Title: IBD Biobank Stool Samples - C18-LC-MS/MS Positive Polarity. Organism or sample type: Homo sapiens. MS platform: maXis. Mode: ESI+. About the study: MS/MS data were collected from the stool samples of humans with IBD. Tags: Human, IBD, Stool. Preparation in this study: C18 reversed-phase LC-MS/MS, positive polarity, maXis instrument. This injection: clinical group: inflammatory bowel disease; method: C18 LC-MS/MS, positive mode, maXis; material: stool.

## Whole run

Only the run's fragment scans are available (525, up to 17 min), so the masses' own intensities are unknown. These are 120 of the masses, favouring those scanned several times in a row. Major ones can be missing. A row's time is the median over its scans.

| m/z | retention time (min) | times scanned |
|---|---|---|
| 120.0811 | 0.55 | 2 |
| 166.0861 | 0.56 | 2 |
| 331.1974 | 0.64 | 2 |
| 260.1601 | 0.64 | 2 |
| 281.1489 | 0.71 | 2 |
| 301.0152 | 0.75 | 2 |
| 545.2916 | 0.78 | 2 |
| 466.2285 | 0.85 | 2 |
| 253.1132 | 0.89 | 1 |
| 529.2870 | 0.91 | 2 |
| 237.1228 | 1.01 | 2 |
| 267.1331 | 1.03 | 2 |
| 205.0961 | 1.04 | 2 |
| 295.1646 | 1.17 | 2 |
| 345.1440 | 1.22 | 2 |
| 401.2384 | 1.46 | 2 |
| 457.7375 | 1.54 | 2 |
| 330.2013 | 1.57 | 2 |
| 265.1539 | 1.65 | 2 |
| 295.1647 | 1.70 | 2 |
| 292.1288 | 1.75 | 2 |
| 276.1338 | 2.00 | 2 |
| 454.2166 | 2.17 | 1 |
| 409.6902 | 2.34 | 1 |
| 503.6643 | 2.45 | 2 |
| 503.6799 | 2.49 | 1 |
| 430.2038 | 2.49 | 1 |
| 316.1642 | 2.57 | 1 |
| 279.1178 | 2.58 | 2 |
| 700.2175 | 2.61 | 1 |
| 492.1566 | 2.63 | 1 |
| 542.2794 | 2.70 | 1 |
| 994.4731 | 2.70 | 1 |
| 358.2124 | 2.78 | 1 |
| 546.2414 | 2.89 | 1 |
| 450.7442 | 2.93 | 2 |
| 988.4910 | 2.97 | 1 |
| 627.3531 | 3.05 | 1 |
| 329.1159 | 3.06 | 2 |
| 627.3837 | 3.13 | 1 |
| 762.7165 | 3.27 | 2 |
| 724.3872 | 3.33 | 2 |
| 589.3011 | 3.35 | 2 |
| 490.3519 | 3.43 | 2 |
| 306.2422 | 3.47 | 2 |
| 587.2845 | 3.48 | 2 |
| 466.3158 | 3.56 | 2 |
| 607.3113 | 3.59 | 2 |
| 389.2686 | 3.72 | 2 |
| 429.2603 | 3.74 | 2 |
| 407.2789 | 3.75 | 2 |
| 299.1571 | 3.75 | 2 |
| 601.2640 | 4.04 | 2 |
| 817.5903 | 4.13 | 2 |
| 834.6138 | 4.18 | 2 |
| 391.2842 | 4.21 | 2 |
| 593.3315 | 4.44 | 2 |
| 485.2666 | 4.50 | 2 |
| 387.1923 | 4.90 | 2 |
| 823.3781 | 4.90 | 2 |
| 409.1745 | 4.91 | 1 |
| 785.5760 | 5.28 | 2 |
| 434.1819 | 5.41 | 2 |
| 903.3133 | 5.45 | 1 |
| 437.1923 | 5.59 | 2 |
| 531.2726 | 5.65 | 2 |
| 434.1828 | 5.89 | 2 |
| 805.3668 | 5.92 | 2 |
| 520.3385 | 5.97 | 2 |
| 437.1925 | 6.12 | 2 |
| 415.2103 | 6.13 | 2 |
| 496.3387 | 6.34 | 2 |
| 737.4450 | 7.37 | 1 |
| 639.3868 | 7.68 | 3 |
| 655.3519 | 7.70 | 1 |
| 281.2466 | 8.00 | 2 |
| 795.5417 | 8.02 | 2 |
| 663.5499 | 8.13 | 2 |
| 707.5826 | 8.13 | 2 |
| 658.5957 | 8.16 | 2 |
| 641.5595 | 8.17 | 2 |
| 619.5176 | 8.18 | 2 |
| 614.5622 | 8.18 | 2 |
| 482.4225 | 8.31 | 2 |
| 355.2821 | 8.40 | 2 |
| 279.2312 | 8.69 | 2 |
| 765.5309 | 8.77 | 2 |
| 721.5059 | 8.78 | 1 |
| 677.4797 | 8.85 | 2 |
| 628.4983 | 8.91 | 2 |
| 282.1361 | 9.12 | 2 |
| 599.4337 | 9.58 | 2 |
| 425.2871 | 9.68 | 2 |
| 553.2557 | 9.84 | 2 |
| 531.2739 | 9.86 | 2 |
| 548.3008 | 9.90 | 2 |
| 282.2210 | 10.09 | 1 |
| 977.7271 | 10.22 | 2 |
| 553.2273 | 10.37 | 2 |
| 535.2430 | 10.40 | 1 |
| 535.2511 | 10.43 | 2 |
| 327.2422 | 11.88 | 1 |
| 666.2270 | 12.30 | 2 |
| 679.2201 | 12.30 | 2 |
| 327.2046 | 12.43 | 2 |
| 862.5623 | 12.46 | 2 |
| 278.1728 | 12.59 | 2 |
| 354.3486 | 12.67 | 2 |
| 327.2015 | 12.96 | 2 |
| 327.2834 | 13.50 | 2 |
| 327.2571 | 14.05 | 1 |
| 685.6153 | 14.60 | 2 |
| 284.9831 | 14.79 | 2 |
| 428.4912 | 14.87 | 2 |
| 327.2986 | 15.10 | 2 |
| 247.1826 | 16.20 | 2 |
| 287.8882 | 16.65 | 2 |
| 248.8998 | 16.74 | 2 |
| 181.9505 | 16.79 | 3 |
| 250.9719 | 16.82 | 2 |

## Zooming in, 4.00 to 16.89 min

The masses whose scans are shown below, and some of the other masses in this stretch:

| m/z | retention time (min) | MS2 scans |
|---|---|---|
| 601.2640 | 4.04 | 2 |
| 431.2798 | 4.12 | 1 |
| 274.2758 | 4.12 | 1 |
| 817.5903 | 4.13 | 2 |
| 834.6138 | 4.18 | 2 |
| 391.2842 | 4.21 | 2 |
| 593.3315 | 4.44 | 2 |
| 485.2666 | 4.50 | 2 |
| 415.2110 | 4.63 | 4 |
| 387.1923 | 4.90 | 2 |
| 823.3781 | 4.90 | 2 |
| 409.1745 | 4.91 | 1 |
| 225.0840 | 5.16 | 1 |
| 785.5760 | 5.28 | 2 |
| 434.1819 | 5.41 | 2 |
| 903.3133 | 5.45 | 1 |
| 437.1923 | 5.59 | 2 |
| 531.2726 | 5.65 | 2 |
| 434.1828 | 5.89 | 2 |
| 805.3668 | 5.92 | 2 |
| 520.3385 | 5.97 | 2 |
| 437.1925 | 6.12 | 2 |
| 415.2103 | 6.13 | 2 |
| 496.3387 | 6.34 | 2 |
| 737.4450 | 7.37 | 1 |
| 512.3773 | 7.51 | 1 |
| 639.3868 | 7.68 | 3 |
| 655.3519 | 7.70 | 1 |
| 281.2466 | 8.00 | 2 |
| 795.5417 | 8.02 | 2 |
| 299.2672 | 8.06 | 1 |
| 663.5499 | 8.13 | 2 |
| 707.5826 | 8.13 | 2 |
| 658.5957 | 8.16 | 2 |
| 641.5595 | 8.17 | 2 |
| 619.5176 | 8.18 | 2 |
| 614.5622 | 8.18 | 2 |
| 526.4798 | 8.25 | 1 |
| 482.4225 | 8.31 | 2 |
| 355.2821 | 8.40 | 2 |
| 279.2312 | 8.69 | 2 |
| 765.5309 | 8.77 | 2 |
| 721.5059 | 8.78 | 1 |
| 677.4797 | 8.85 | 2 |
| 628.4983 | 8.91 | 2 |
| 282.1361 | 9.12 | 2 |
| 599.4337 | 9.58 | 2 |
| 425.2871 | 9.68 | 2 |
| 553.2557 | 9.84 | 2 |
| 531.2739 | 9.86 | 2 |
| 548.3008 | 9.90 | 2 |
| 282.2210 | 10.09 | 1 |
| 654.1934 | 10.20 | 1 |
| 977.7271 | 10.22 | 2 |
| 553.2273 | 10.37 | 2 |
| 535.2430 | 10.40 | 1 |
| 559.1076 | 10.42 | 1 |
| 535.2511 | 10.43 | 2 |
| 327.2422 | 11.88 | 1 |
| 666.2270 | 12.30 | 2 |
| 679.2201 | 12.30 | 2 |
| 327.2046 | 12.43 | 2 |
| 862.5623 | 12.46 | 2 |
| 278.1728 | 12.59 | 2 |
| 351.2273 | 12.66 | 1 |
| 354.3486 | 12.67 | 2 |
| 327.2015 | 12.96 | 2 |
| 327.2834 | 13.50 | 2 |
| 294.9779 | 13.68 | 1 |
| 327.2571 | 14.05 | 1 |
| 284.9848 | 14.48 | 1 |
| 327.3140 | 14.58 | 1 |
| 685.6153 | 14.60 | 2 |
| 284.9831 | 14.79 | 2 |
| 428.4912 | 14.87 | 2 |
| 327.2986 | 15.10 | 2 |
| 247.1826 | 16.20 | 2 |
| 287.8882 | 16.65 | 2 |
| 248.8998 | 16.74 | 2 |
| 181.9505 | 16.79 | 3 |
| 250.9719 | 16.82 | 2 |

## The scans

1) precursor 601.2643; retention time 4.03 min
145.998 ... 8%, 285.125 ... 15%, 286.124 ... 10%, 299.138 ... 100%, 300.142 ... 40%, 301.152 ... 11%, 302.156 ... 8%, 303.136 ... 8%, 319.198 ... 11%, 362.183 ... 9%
Best ion formula, uncertain: C33H37N4O7+. Likely class: Tetrapyrroles and derivatives.
Peaks:
- 303.136: C21H19O2+
- 301.152: C17H21N2O3+
- 299.138: C17H19N2O3+
- 286.124: C20H16NO+

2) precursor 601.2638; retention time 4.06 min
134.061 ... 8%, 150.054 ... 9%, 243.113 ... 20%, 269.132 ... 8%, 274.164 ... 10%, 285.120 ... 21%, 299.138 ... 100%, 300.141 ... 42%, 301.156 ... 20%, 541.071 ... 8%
Best ion formula, uncertain: C33H37N4O7+. Likely class: Tetrapyrroles and derivatives.
Peaks:
- 299.138: C17H19N2O3+
- 274.164: C13H24NO5+
- 243.113: C14H15N2O2+
- 150.054: C8H8NO2+
- 134.061: C8H8NO+

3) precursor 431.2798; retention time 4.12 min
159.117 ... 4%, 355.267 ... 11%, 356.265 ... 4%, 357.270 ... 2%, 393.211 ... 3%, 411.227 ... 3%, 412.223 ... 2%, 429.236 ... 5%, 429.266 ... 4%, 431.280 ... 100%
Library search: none. No formula scored well. Low-mass fragments fit 159.117 C12H15+.

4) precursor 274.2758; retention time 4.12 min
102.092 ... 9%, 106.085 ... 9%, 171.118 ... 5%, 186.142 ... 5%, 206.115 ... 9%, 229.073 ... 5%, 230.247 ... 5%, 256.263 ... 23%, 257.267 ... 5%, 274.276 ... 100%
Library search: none. No formula scored well.

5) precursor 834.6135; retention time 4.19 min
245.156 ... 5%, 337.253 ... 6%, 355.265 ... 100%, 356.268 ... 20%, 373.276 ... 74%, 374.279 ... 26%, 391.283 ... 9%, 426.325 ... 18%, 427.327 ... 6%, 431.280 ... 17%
Composition C48H84NO10+; not identified further. Likely class: Steroids and steroid derivatives.
Peaks:
- 426.325: C32H42+•
- 391.283: C24H39O4+
- 373.276: C27H35N+•
- 337.253: C24H33O+

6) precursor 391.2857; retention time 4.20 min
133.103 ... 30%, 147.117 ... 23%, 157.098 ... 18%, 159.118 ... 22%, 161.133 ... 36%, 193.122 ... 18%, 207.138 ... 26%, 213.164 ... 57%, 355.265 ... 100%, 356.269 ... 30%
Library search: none. No formula scored well. Neutral losses: 2 H2O to 355.265. Low-mass fragments fit 147.117 C11H15+.

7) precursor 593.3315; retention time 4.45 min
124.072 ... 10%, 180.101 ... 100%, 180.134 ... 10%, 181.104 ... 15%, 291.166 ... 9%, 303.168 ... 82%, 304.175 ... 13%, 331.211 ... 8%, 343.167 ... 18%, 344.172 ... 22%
Likely formula C33H44N4O6 ([M+H]+, ion C33H45N4O6+). Likely class: Tetrapyrroles and derivatives.
Peaks:
- 343.167: C24H23O2+
- 304.175: C14H26NO6+
- 303.168: C17H23N2O3+
- 291.166: C11H23N4O5+
- 180.134: C6H18N3O3+
- 180.101: C10H14NO2+
Candidates for C33H44N4O6 [M+H]+, with the chance of each:
- Urobilinogen, CCC1=C(C)C(Cc2[nH]c(Cc3[nH]c(CC4NC(=O)C(C)=C4CC)c(C)c3CCC(=O)O)c(CCC(=O)O)c2C)NC1=O: 0.47
- CCC1=C(C)C(Cc2[nH]c(Cc3[nH]c(C=C4NC(=O)C(C)C4CC)c(C)c3CCC(=O)O)c(CCC(=O)O)c2C)NC1=O: 0.05
- CCC1=C(C)C(Cc2[nH]c(Cc3[nH]c(CC4NC(=O)C(CC)=C4C)c(C)c3CCC(=O)O)c(CCC(=O)O)c2C)NC1=O: 0.04
- C=CC1=C(O)NC(Cc2[nH]c(Cc3[nH]c(C=C4NC(=O)C(C)C4CC)c(C)c3CCC(=O)O)c(CCC(=O)O)c2C)C1C: 0.03
- not listed: 0.41

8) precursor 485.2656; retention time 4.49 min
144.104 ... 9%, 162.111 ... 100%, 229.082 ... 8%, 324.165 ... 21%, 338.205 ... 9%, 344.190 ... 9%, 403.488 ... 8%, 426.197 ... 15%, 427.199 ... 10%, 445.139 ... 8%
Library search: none. No formula scored well.

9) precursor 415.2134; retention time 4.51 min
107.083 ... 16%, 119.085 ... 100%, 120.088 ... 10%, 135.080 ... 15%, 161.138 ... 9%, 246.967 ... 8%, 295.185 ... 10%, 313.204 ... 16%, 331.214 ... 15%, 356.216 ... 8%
Best ion formula, uncertain: C24H31O6+. This scan alone may not settle the call.
Peaks:
- 135.080: C9H11O+
- 119.085: C9H11+

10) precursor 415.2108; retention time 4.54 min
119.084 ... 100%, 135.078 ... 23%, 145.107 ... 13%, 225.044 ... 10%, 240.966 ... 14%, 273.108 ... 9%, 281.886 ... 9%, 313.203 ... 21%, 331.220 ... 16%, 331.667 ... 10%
Best ion formula, uncertain: C24H31O6+. Much of the strong signal is not assigned to this ion.

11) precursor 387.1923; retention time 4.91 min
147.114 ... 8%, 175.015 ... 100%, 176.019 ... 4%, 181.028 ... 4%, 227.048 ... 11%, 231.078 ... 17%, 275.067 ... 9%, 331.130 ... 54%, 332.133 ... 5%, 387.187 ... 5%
Best ion formula, uncertain: C19H32O6P+.
Peaks:
- 387.187: C19H32O6P+ precursor
- 331.130: C15H24O6P+ (loss of C4H8)
- 275.067: C11H16O6P+
- 231.078: C10H16O4P+
- 175.015: C6H8O4P+
Candidates for C19H31O6P [M+H]+, with the chance of each:
- CC(C)(C)c1ccc(OP2(=O)OCC(CO)(CO)CO2)c(C(C)(C)C)c1 (in silico): 0.18
- not listed: 0.82

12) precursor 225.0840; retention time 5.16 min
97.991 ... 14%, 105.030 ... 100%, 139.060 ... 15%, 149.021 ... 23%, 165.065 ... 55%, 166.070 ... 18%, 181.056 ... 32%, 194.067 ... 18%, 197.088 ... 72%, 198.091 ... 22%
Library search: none. No formula scored well. Neutral losses: CO to 197.088.

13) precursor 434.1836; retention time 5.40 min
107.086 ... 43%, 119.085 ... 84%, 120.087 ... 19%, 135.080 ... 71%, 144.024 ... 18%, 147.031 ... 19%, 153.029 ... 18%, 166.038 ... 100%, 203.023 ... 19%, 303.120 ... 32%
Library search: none. No formula scored well. Low-mass fragments fit 119.085 C9H11+, 107.086 C8H11+.

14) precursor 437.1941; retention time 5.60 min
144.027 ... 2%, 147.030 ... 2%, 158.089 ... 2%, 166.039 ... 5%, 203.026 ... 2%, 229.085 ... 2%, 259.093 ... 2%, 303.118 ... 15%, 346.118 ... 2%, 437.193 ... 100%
Best ion formula, uncertain: C24H30NaO6+. This scan alone may not settle the call.
Peaks:
- 437.193: C24H30NaO6+ precursor
- 303.118: C15H20NaO5+
- 259.093: C13H16NaO4+
- 229.085: C14H13O3+
- 166.039: C10H7NaO+•
Candidates for C24H30O6 [M+Na]+, with the chance of each:
- Eplerenone, COC(=O)C1CC2=CC(=O)CCC2(C)C23OC2CC2(C)C(CCC24CCC(=O)O4)C13: 0.19
- Dimethyldibenzylidene sorbitol, Cc1ccc(C2OC3COC(c4ccc(C)c(C)c4)OC3C(C(O)CO)O2)cc1C: 0.08
- CCc1ccc(C2OC3COC(c4ccc(CC)cc4)OC3C(C(O)CO)O2)cc1: 0.04
- Cc1cc(C)cc(C2OC3COC(c4cc(C)cc(C)c4)OC3C(C(O)CO)O2)c1: 0.03
- not listed: 0.66

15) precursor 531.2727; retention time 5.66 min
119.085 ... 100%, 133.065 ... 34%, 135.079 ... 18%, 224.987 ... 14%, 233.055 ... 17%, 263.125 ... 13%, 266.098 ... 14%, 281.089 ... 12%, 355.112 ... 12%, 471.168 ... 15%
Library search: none. No formula scored well. Low-mass fragments fit 119.085 C9H11+.

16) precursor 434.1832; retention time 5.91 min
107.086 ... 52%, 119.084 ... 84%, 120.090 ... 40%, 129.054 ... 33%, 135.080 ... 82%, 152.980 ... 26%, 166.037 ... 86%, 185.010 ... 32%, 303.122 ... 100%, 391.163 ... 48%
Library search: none. No formula scored well. Low-mass fragments fit 107.086 C8H11+.

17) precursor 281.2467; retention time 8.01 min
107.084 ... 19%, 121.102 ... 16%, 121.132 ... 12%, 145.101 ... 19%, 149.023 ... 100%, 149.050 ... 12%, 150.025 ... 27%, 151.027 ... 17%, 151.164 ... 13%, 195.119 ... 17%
Best ion formula, uncertain: C18H33O2+. Much of the strong signal is not assigned to this ion.

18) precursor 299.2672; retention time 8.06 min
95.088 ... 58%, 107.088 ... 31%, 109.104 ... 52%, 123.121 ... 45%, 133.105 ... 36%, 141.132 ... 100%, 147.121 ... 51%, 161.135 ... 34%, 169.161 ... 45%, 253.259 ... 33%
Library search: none. No formula scored well.

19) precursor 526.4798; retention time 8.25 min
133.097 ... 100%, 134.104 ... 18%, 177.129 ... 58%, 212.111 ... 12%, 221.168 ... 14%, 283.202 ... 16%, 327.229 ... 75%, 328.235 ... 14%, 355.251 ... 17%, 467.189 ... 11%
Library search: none. No formula scored well.

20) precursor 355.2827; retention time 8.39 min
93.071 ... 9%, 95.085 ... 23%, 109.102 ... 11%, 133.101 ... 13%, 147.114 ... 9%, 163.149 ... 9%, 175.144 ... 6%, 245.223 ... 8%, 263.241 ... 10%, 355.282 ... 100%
Best ion formula, uncertain: C21H39O4+.

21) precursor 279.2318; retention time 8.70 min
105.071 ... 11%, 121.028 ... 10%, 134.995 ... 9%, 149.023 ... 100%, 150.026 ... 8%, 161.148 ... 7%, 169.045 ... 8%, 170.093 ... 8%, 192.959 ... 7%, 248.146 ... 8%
Best ion formula, uncertain: C18H31O2+. Much of the strong signal is not assigned to this ion.

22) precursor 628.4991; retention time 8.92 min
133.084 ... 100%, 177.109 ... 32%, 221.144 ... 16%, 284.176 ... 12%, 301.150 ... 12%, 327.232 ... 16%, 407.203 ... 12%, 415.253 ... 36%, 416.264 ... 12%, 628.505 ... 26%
Likely formula C32H66O10 ([M+NH4]+, ion C32H70NO10+). Much of the strong signal is not assigned to this ion.

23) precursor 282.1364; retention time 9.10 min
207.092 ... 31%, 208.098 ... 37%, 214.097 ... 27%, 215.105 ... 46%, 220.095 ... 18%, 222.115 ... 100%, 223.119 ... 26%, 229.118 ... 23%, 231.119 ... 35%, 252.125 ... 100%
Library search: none. Ranked ion formulas (unconfirmed): C14H21ClN3O+ 0.14. Neutral losses: CH2O to 252.125, C2H4O2 to 222.115.

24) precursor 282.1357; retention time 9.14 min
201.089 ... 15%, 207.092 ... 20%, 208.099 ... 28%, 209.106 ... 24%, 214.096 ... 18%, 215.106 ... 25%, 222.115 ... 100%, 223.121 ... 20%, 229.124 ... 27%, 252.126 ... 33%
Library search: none. No formula scored well. Neutral losses: CH2O to 252.126, C2H4O2 to 222.115.

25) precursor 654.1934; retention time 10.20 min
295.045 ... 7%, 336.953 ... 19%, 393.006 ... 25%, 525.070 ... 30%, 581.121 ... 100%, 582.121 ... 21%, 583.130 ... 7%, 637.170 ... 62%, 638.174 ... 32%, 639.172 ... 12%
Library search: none. Ranked ion formulas (unconfirmed): C28H36N3O13S+ 0.08.

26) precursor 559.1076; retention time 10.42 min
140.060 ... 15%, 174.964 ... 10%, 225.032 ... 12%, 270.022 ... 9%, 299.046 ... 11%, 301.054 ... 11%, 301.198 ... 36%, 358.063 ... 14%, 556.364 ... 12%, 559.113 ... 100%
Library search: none. No formula scored well.

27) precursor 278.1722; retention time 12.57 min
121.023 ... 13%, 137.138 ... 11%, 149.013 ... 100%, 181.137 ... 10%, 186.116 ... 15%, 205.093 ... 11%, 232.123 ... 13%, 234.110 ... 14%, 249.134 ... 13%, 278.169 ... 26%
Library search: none. No formula scored well.

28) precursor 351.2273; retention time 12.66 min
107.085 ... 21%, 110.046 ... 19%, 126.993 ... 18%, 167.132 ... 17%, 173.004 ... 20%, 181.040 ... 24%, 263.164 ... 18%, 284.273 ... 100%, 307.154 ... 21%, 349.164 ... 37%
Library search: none. No formula scored well. Low-mass fragments fit 107.085 C8H11+.

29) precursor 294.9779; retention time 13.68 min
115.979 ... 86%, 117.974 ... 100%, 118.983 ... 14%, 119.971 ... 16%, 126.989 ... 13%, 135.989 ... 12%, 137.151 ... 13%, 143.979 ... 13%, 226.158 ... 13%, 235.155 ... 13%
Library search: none. Ranked ion formulas (unconfirmed): C8H8ClN2O6S+ 0.09.

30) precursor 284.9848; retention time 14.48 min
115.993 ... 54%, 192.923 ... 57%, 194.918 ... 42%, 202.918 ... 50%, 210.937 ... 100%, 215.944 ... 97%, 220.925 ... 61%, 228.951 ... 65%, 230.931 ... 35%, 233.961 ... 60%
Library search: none. No formula scored well.

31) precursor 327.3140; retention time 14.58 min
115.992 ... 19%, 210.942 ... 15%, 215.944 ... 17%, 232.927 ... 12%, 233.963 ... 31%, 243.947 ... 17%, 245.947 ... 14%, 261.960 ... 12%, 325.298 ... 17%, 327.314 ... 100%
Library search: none. No formula scored well.

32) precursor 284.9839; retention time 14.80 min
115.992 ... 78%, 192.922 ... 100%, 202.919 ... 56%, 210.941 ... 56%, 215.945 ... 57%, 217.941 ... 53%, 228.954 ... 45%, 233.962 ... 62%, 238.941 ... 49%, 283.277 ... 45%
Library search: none. No formula scored well. Neutral losses: C2H6O to 238.941.

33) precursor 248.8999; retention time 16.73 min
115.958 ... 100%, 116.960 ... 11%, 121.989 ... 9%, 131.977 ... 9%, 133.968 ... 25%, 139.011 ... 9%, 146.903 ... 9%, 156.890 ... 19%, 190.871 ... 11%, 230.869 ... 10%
Likely inorganic or metal-containing ion. This scan alone may not settle the call.

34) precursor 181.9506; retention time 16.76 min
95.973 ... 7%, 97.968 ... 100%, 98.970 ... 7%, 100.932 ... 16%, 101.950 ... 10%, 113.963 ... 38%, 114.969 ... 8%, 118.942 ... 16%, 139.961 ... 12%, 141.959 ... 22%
Likely inorganic or metal-containing ion.

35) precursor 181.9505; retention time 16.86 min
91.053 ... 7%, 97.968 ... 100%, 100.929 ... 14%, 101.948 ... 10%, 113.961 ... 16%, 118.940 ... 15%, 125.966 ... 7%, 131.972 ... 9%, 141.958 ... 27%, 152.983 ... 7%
Likely inorganic or metal-containing ion.

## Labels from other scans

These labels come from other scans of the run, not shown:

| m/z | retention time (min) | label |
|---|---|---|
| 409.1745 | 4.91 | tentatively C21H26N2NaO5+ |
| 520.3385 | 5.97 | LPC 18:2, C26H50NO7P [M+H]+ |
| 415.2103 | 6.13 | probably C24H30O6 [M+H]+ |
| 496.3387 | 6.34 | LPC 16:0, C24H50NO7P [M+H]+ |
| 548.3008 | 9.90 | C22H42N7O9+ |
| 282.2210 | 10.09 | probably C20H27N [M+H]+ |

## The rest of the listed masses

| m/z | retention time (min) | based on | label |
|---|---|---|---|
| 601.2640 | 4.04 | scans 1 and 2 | tentatively C33H37N4O7+ |
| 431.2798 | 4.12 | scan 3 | unknown |
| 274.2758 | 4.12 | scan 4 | unknown |
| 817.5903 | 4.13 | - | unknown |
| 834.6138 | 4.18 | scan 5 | C48H84NO10+ |
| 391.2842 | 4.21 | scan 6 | unknown |
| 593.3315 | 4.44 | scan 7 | probably C33H44N4O6 [M+H]+ |
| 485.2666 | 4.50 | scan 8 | unknown |
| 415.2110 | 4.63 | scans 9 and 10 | tentatively C24H31O6+ |
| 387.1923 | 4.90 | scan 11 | tentatively C19H32O6P+ |
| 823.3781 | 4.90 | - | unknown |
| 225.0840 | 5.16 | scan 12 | unknown |
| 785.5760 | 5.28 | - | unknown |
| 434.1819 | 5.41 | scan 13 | unknown |
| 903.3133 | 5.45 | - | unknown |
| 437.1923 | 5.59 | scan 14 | tentatively C24H30NaO6+ |
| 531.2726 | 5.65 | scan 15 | unknown |
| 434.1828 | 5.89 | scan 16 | unknown |
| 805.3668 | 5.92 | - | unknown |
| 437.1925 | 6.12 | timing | probably [M+Na]+ of the molecule that gives 415.2103 (C24H30O6) |
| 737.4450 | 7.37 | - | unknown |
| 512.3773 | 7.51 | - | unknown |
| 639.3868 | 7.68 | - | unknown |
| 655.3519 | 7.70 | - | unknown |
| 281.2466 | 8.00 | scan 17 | tentatively C18H33O2+ (the spectrum may be mixed) |
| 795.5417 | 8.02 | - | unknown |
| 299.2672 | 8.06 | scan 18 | unknown |
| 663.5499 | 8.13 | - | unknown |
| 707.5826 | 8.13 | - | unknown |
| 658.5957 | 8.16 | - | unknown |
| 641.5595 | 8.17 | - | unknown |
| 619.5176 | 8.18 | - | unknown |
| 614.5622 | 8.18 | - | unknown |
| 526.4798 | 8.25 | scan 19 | unknown |
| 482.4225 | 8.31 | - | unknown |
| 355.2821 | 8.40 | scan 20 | tentatively C21H39O4+ |
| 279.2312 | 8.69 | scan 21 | tentatively C18H31O2+ (the spectrum may be mixed) |
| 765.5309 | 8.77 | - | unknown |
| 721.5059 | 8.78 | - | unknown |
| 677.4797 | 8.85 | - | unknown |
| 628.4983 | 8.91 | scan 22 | probably C32H66O10 [M+NH4]+ (the spectrum may be mixed) |
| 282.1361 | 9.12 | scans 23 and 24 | unknown |
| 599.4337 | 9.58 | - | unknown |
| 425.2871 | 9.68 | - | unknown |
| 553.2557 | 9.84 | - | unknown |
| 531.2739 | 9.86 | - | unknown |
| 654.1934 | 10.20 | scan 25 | unknown |
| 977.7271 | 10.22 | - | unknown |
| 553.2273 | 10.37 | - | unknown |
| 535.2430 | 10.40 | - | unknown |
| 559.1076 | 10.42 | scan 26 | unknown |
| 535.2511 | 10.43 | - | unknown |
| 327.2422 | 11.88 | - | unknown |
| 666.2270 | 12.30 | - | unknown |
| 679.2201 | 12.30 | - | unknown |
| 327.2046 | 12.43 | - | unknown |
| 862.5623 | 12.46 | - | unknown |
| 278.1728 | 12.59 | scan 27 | unknown |
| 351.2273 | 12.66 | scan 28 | unknown |
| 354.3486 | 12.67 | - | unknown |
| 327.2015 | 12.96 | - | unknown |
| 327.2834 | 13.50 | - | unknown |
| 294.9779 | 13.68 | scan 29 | unknown |
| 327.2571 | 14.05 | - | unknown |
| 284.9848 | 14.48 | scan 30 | unknown |
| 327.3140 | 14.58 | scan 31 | unknown |
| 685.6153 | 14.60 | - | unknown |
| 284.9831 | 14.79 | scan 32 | unknown |
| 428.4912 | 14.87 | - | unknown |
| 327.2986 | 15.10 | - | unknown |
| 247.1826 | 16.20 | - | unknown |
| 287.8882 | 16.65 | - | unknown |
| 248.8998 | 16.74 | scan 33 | probably an inorganic or metal-containing ion |
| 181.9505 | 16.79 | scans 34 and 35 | probably an inorganic or metal-containing ion |
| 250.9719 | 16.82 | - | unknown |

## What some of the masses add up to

- At 6.13 min, 2 masses probably come from one molecule, C24H30O6: 415.2103 [M+H]+ and 437.1925 [M+Na]+.